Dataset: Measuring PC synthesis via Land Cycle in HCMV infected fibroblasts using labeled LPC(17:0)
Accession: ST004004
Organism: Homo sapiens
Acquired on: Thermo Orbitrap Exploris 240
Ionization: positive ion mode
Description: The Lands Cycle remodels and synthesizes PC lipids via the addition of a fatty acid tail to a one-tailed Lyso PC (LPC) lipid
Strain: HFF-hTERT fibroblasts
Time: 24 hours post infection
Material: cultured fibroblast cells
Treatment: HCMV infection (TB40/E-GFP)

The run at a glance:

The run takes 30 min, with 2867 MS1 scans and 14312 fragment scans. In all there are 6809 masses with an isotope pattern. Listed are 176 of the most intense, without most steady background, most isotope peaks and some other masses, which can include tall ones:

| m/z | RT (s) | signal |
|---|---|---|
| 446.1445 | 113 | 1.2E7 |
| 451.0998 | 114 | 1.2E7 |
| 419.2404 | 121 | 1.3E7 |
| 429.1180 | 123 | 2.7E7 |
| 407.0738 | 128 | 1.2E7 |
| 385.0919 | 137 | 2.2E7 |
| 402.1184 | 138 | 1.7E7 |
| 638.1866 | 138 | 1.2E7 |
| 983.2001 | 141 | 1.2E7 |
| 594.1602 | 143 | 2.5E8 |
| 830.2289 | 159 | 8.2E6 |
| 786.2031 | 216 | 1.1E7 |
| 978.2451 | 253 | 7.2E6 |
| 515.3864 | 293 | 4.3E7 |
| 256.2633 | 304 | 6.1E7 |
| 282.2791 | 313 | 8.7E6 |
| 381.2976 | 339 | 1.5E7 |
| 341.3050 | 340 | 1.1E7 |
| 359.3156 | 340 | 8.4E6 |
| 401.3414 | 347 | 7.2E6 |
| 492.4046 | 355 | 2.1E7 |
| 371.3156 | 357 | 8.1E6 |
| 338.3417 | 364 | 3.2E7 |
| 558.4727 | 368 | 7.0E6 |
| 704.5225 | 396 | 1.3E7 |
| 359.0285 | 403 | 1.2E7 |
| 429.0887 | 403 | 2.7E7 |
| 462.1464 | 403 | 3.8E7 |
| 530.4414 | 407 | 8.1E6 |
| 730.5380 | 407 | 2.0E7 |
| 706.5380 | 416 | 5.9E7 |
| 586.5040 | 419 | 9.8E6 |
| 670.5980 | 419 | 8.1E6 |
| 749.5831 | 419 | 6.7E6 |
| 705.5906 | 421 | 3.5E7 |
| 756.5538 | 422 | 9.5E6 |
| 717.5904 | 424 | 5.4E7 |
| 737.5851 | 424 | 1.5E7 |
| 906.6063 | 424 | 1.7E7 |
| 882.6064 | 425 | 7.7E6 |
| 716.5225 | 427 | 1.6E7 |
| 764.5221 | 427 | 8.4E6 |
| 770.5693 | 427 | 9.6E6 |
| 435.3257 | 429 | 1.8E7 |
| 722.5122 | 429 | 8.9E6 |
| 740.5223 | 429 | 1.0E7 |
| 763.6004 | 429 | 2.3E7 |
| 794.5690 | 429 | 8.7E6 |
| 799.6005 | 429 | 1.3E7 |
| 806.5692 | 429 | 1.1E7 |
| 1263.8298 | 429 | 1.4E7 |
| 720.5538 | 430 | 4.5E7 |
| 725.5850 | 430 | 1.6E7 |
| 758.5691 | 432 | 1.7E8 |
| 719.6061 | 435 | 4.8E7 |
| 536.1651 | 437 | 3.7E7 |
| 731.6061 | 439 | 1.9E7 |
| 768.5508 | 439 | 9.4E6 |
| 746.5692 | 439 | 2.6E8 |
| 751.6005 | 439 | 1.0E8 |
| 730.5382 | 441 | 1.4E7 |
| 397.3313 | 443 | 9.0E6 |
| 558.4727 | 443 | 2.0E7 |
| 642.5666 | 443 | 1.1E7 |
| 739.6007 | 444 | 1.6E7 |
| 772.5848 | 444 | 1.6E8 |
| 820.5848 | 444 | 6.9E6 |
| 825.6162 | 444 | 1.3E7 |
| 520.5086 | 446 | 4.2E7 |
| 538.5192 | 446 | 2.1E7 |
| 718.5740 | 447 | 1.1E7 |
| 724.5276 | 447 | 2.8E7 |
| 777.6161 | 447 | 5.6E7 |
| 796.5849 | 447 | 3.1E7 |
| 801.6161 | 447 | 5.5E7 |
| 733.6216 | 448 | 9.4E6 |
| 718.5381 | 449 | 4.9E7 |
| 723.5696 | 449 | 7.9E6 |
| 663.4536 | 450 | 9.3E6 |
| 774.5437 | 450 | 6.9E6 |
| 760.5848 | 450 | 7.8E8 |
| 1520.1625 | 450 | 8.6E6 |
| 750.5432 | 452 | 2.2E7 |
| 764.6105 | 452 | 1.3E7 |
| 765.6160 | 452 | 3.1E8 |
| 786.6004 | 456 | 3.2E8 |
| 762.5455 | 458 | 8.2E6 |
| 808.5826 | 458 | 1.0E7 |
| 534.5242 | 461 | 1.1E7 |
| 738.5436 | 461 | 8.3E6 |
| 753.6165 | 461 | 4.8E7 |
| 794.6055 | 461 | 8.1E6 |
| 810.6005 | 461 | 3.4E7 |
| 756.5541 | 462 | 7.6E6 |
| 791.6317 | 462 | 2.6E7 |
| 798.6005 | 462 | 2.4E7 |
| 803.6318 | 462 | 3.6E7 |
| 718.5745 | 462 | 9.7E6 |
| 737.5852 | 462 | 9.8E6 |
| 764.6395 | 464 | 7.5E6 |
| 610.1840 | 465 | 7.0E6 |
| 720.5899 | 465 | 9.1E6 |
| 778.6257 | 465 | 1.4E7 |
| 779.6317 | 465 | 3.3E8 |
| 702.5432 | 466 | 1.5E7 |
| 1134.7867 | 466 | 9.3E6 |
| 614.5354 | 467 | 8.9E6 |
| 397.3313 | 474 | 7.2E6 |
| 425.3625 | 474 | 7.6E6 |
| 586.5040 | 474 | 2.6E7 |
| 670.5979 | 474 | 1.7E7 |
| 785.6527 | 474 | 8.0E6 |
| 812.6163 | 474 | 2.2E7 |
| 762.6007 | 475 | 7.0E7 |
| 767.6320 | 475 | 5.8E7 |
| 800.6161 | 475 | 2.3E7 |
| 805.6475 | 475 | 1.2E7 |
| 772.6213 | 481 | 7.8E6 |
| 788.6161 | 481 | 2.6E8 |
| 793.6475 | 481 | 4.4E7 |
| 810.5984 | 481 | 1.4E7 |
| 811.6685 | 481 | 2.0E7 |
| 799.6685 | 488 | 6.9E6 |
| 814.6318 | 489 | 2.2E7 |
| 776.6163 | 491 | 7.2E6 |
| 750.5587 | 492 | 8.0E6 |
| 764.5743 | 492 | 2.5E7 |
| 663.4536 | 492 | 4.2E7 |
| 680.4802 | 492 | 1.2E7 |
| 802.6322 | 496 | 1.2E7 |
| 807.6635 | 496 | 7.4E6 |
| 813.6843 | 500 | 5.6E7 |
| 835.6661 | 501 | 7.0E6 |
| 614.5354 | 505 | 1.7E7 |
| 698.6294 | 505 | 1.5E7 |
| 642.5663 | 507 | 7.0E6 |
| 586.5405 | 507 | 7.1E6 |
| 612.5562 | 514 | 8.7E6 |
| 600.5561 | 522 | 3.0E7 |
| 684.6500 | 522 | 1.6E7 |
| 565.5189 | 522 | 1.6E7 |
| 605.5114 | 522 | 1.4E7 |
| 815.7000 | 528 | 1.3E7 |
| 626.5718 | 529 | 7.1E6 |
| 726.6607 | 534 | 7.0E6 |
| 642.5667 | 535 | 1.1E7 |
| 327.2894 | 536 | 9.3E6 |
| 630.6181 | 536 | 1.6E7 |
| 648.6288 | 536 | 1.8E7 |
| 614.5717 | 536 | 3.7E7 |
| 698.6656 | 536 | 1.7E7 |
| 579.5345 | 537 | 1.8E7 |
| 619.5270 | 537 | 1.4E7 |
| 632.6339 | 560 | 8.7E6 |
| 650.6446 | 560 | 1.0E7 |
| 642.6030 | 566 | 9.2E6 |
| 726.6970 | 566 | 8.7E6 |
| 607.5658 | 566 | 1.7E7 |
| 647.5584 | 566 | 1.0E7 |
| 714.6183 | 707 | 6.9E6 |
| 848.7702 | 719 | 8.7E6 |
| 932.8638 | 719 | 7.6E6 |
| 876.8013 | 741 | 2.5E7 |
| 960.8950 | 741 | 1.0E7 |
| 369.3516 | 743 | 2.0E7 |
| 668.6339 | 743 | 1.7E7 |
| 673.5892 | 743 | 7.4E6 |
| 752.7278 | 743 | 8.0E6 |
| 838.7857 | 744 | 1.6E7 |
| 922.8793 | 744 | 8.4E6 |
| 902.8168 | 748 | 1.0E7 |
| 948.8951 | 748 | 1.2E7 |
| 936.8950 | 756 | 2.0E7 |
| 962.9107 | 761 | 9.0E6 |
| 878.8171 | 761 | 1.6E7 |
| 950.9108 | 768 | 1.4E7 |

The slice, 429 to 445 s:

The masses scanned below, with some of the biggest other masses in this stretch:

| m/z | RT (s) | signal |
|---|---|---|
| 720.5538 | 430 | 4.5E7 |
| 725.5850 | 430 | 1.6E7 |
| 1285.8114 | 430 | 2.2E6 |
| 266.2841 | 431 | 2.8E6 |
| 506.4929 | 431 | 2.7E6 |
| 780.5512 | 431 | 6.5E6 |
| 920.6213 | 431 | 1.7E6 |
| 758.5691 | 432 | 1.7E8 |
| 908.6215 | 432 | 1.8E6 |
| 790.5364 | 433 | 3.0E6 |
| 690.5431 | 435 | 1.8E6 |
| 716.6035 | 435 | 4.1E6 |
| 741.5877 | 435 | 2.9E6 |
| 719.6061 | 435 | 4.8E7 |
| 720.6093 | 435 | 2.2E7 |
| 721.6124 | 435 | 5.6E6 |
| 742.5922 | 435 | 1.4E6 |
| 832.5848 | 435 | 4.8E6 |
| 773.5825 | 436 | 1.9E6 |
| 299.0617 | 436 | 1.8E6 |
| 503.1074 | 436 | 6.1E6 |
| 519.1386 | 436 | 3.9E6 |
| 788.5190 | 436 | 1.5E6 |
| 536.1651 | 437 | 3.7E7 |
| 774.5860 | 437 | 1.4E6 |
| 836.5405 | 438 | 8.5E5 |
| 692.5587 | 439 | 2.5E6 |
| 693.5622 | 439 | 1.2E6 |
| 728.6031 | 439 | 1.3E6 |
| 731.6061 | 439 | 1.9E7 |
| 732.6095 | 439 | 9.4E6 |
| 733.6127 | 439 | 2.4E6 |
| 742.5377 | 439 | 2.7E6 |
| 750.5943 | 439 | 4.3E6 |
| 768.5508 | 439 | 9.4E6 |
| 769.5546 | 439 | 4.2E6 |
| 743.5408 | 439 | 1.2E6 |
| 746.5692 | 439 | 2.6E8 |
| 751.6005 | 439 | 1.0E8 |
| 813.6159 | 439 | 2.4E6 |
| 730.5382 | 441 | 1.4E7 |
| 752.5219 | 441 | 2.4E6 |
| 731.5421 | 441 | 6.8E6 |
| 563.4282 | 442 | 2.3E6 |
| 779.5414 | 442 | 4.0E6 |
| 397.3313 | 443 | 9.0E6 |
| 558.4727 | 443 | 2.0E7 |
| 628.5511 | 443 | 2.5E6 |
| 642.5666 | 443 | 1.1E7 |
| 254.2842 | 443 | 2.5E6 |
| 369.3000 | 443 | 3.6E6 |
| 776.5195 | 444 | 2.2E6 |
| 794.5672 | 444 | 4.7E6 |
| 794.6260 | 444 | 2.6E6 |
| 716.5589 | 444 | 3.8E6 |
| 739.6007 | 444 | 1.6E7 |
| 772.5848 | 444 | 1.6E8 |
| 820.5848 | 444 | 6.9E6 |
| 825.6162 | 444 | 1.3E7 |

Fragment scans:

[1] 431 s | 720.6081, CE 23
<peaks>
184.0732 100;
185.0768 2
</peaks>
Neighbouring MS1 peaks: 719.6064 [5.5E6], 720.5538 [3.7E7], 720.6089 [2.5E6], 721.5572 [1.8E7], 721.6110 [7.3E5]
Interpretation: [M+H]+ of SM 35:0;O2, C40H83N2O6P. What was isolated is the M+1 isotope of that ion. (p = 0.92) The spectrum may be mixed.

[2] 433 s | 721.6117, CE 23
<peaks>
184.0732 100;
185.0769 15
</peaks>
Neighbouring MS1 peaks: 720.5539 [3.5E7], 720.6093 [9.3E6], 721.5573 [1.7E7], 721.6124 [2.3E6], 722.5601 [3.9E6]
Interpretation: [M+H]+ of SM 35:0;O2, C40H83N2O6P. What was isolated is the M+2 isotope of that ion. (p = 0.91) The spectrum may be mixed.

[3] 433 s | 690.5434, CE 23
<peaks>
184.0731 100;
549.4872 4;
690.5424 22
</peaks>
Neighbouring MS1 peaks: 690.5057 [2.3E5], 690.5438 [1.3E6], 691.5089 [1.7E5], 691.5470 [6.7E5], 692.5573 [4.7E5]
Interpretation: Likely formula C38H76NO7P ([M+H]+, ion C38H77NO7P+). (p = 0.95). Class: Glycerophospholipids.
Peak formulas, by exact mass:
- m/z 690.5424 C38H77NO7P+ precursor
- m/z 549.4872 C35H65O4+
- m/z 184.0731 C5H15NO4P+

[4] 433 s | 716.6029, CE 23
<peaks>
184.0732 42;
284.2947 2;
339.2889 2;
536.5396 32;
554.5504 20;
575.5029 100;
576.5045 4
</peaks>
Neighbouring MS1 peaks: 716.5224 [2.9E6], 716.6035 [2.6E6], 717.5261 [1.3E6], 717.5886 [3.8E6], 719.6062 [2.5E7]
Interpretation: Mass differences fit C6H12O6 to 536.5396. The spectrum may be mixed.

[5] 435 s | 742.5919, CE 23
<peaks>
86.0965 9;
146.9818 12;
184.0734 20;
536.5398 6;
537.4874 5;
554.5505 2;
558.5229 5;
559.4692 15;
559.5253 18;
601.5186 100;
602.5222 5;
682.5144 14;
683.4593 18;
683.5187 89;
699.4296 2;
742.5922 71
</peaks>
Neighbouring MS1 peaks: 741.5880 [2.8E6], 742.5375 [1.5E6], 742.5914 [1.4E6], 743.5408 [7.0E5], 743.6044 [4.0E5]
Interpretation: Ion formula C40H83N2NaO6P+; adduct and structure open. What was isolated is the M+1 isotope of that ion. The spectrum may be mixed.

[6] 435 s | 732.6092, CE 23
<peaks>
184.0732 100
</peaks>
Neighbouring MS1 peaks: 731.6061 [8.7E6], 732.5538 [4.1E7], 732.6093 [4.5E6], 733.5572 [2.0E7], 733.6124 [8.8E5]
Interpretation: Ion formula C41H84N2O6P+; adduct and structure open. What was isolated is the M+1 isotope of that ion. (p = 0.98) The spectrum may be mixed.

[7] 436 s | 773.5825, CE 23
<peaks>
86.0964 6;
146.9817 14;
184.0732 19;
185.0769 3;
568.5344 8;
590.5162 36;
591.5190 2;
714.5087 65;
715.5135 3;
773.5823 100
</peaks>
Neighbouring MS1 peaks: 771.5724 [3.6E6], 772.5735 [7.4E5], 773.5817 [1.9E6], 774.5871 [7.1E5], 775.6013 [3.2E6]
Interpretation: Mass differences fit C3H9N to 714.5087.

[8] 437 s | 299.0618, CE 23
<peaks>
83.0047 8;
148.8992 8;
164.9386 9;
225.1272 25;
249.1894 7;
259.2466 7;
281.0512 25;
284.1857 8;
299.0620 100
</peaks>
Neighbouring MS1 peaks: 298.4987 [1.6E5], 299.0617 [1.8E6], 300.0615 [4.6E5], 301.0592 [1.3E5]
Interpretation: Best ion formula, uncertain: C20H12OP+. May be an in-source fragment.

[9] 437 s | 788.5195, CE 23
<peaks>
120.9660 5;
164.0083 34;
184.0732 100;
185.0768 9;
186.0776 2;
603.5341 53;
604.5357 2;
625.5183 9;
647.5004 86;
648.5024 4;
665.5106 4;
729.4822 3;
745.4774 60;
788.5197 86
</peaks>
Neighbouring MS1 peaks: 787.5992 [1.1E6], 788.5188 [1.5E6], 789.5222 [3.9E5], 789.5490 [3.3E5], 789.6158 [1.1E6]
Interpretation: Best ion formula, uncertain: C43H76NNaO8P+. (p = 0.66).
Peak formulas, by exact mass:
- m/z 788.5197 C43H76NNaO8P+ precursor
- m/z 745.4774 C41H71NaO8P+ (loss of C2H5N)
- m/z 647.5004 C41H68NaO4+ (loss of C2H8NO4P)
- m/z 603.5341 C39H71O4+ (loss of C4H5NNaO4P)
- m/z 164.0083 C2H8NNaO4P+

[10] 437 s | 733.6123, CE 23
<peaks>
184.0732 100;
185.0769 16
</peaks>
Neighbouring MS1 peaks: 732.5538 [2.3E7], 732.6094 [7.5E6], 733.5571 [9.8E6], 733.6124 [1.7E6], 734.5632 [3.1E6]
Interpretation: Ion formula C41H84N2O6P+; adduct and structure open. What was isolated is the M+2 isotope of that ion. (p = 0.92) The spectrum may be mixed.

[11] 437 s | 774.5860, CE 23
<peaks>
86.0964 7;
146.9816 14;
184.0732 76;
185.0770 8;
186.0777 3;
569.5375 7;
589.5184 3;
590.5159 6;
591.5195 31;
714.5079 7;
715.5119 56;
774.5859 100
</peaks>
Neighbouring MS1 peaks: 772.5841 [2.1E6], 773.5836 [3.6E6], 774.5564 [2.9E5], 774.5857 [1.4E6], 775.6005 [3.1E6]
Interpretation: Mass differences fit C3H9N to 715.5119.

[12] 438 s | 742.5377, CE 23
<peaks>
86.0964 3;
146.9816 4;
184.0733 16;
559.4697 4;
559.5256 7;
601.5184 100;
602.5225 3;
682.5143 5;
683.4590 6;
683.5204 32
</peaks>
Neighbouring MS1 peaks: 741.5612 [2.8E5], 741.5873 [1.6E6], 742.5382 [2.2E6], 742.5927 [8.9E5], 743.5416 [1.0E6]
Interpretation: Best ion formula, uncertain: C41H77NO8P+. (p = 0.89).
Peak formulas, by exact mass:
- m/z 601.5184 C39H69O4+ (loss of C2H8NO4P)
- m/z 184.0733 C5H15NO4P+

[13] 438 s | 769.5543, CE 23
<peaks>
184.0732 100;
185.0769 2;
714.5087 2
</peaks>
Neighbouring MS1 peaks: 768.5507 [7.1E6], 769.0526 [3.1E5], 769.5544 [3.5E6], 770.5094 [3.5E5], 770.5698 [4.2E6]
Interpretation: Best ion formula, uncertain: C41H80NNaO8P+. What was isolated is the M+1 isotope of that ion. (p = 0.90)

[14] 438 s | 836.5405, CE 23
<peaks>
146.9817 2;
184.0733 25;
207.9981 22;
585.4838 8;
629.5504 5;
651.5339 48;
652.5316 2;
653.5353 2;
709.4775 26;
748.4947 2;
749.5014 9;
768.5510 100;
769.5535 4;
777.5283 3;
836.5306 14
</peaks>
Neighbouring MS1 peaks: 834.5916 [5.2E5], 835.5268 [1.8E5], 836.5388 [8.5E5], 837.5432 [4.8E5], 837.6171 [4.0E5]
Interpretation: Best ion formula, uncertain: C46H79NO10P+. This scan alone may not settle the call.

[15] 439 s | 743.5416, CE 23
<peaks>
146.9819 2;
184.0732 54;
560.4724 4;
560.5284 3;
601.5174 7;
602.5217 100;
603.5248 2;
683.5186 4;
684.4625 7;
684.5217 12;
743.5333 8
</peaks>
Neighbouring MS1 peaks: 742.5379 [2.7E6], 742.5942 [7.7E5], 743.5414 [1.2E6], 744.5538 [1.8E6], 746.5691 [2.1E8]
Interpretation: Best ion formula, uncertain: C41H77NO8P+. What was isolated is the M+1 isotope of that ion.

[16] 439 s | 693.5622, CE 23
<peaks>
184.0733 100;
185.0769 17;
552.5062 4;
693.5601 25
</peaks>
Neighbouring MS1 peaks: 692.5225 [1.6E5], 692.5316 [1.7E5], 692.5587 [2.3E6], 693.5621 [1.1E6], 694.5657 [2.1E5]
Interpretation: [M+H]+ of PC O-30:0, C38H78NO7P. What was isolated is the M+1 isotope of that ion. (p = 0.92)

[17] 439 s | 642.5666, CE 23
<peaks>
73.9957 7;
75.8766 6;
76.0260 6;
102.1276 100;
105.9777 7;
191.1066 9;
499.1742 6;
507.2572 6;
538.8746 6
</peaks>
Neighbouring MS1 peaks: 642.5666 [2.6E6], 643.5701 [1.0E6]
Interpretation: Ion formula C38H76NO6+; adduct and structure open. This scan alone may not settle the call. (p = 0.97).
Peak formulas, by exact mass:
- m/z 191.1066 C12H15O2+

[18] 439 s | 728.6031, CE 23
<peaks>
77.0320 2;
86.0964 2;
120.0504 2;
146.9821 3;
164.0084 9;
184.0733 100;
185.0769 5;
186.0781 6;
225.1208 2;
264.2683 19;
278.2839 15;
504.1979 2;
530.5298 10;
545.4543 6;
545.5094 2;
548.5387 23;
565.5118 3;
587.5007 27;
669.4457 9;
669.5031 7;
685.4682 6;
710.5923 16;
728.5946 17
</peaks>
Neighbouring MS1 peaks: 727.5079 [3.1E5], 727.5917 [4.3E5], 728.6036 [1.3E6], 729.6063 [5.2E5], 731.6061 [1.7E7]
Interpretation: Mass differences fit H2O to 710.5923, C6H12O6 to 548.5387.

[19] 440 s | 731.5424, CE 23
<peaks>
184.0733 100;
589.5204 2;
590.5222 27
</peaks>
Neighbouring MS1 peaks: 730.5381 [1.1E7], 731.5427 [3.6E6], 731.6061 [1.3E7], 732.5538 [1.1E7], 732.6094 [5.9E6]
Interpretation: Ion formula C40H77NO8P+; adduct and structure open. What was isolated is the M+1 isotope of that ion. (p = 0.97) The spectrum may be mixed.

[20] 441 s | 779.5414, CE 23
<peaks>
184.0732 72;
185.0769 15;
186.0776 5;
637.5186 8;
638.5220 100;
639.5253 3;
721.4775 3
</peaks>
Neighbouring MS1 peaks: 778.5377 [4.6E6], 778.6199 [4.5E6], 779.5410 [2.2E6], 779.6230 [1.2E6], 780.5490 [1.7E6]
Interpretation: Ion formula C44H77NO8P+; adduct and structure open. What was isolated is the M+1 isotope of that ion.

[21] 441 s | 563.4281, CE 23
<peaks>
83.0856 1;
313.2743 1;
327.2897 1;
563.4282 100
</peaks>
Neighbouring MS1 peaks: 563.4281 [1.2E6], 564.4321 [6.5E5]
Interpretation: Best ion formula, uncertain: C32H60NaO6+.
Peak formulas, by exact mass:
- m/z 563.4282 C32H60NaO6+ precursor
- m/z 327.2897 C20H39O3+
- m/z 313.2743 C19H37O3+
- m/z 83.0856 C6H11+

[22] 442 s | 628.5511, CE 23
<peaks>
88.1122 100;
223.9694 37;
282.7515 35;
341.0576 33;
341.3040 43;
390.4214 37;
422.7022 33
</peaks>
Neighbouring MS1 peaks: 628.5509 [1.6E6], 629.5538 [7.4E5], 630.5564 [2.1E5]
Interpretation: Best ion formula, uncertain: C37H74NO6+. (p = 0.85). Class: Glycerolipids. This scan alone may not settle the call.
Peak formulas, by exact mass:
- m/z 341.3040 C21H41O3+

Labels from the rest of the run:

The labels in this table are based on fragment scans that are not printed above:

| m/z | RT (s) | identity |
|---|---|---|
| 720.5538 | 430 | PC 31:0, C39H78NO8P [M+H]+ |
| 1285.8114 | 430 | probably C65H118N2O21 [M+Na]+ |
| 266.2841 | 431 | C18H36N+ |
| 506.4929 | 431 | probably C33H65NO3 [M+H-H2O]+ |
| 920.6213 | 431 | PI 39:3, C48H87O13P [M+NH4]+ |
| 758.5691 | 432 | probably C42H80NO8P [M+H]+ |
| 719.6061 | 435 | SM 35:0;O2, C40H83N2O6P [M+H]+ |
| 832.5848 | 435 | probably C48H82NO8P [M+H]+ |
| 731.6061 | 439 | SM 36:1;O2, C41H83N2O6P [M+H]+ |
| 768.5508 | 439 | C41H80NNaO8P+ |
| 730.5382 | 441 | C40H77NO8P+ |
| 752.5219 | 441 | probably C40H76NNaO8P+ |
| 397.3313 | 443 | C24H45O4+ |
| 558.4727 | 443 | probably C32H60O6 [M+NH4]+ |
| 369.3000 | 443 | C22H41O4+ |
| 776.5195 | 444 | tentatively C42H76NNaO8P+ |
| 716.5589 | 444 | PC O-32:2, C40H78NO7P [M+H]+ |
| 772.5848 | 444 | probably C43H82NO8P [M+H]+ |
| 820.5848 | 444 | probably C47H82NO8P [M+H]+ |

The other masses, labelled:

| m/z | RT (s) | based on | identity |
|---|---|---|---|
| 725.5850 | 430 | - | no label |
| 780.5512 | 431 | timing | probably [M+Na]+ of the molecule that gives 758.5691 (C42H80NO8P) |
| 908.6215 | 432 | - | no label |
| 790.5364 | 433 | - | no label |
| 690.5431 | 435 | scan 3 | probably C38H76NO7P [M+H]+ |
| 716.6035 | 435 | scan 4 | no label |
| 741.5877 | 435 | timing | probably [M+Na]+ of the molecule that gives 719.6061 (SM 35:0;O2) |
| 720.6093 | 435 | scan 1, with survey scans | probably an isotope peak of 719.6061 |
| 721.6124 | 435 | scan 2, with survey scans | probably an isotope peak of 719.6061 |
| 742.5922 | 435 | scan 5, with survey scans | probably an isotope peak of 741.5877 |
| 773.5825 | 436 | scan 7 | no label |
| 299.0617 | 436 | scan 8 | tentatively C20H12OP+ |
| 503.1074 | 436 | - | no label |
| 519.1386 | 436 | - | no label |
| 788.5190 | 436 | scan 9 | tentatively C43H76NNaO8P+ |
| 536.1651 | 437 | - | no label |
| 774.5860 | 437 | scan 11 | no label |
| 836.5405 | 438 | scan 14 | tentatively C46H79NO10P+ |
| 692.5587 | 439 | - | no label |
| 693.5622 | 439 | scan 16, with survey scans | probably an isotope peak of 692.5587 |
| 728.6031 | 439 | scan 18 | no label |
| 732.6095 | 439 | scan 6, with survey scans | probably an isotope peak of 731.6061 |
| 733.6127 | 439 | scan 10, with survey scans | probably an isotope peak of 731.6061 |
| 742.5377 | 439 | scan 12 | tentatively C41H77NO8P+ |
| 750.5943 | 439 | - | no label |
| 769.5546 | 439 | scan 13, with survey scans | probably an isotope peak of 768.5508 |
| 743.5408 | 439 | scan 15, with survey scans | probably an isotope peak of 742.5377 |
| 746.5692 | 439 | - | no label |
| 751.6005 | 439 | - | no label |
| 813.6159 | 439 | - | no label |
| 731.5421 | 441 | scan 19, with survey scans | probably an isotope peak of 730.5382 |
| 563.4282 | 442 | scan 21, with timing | probably [M+Na]+ of the molecule that gives 558.4727 (C32H60O6) |
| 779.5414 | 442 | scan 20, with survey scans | probably an isotope peak of 778.5378 |
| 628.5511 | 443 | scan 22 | tentatively C37H74NO6+ |
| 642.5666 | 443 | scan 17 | probably C38H76NO6+ |
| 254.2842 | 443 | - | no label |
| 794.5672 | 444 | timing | probably [M+Na]+ of the molecule that gives 772.5848 (C43H82NO8P) |
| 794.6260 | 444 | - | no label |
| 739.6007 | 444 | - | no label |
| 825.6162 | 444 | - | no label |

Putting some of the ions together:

- At 432 s, 2 masses probably come from one molecule, C42H80NO8P: 758.5691 [M+H]+ and 780.5512 [M+Na]+.
- At 435 s, 2 masses probably come from one molecule, SM 35:0;O2 (C40H83N2O6P): 719.6061 [M+H]+ and 741.5877 [M+Na]+.
- At 443 s, 2 masses probably come from one molecule, C32H60O6: 558.4727 [M+NH4]+ and 563.4282 [M+Na]+.
- At 444 s, 2 masses probably come from one molecule, C43H82NO8P: 772.5848 [M+H]+ and 794.5672 [M+Na]+.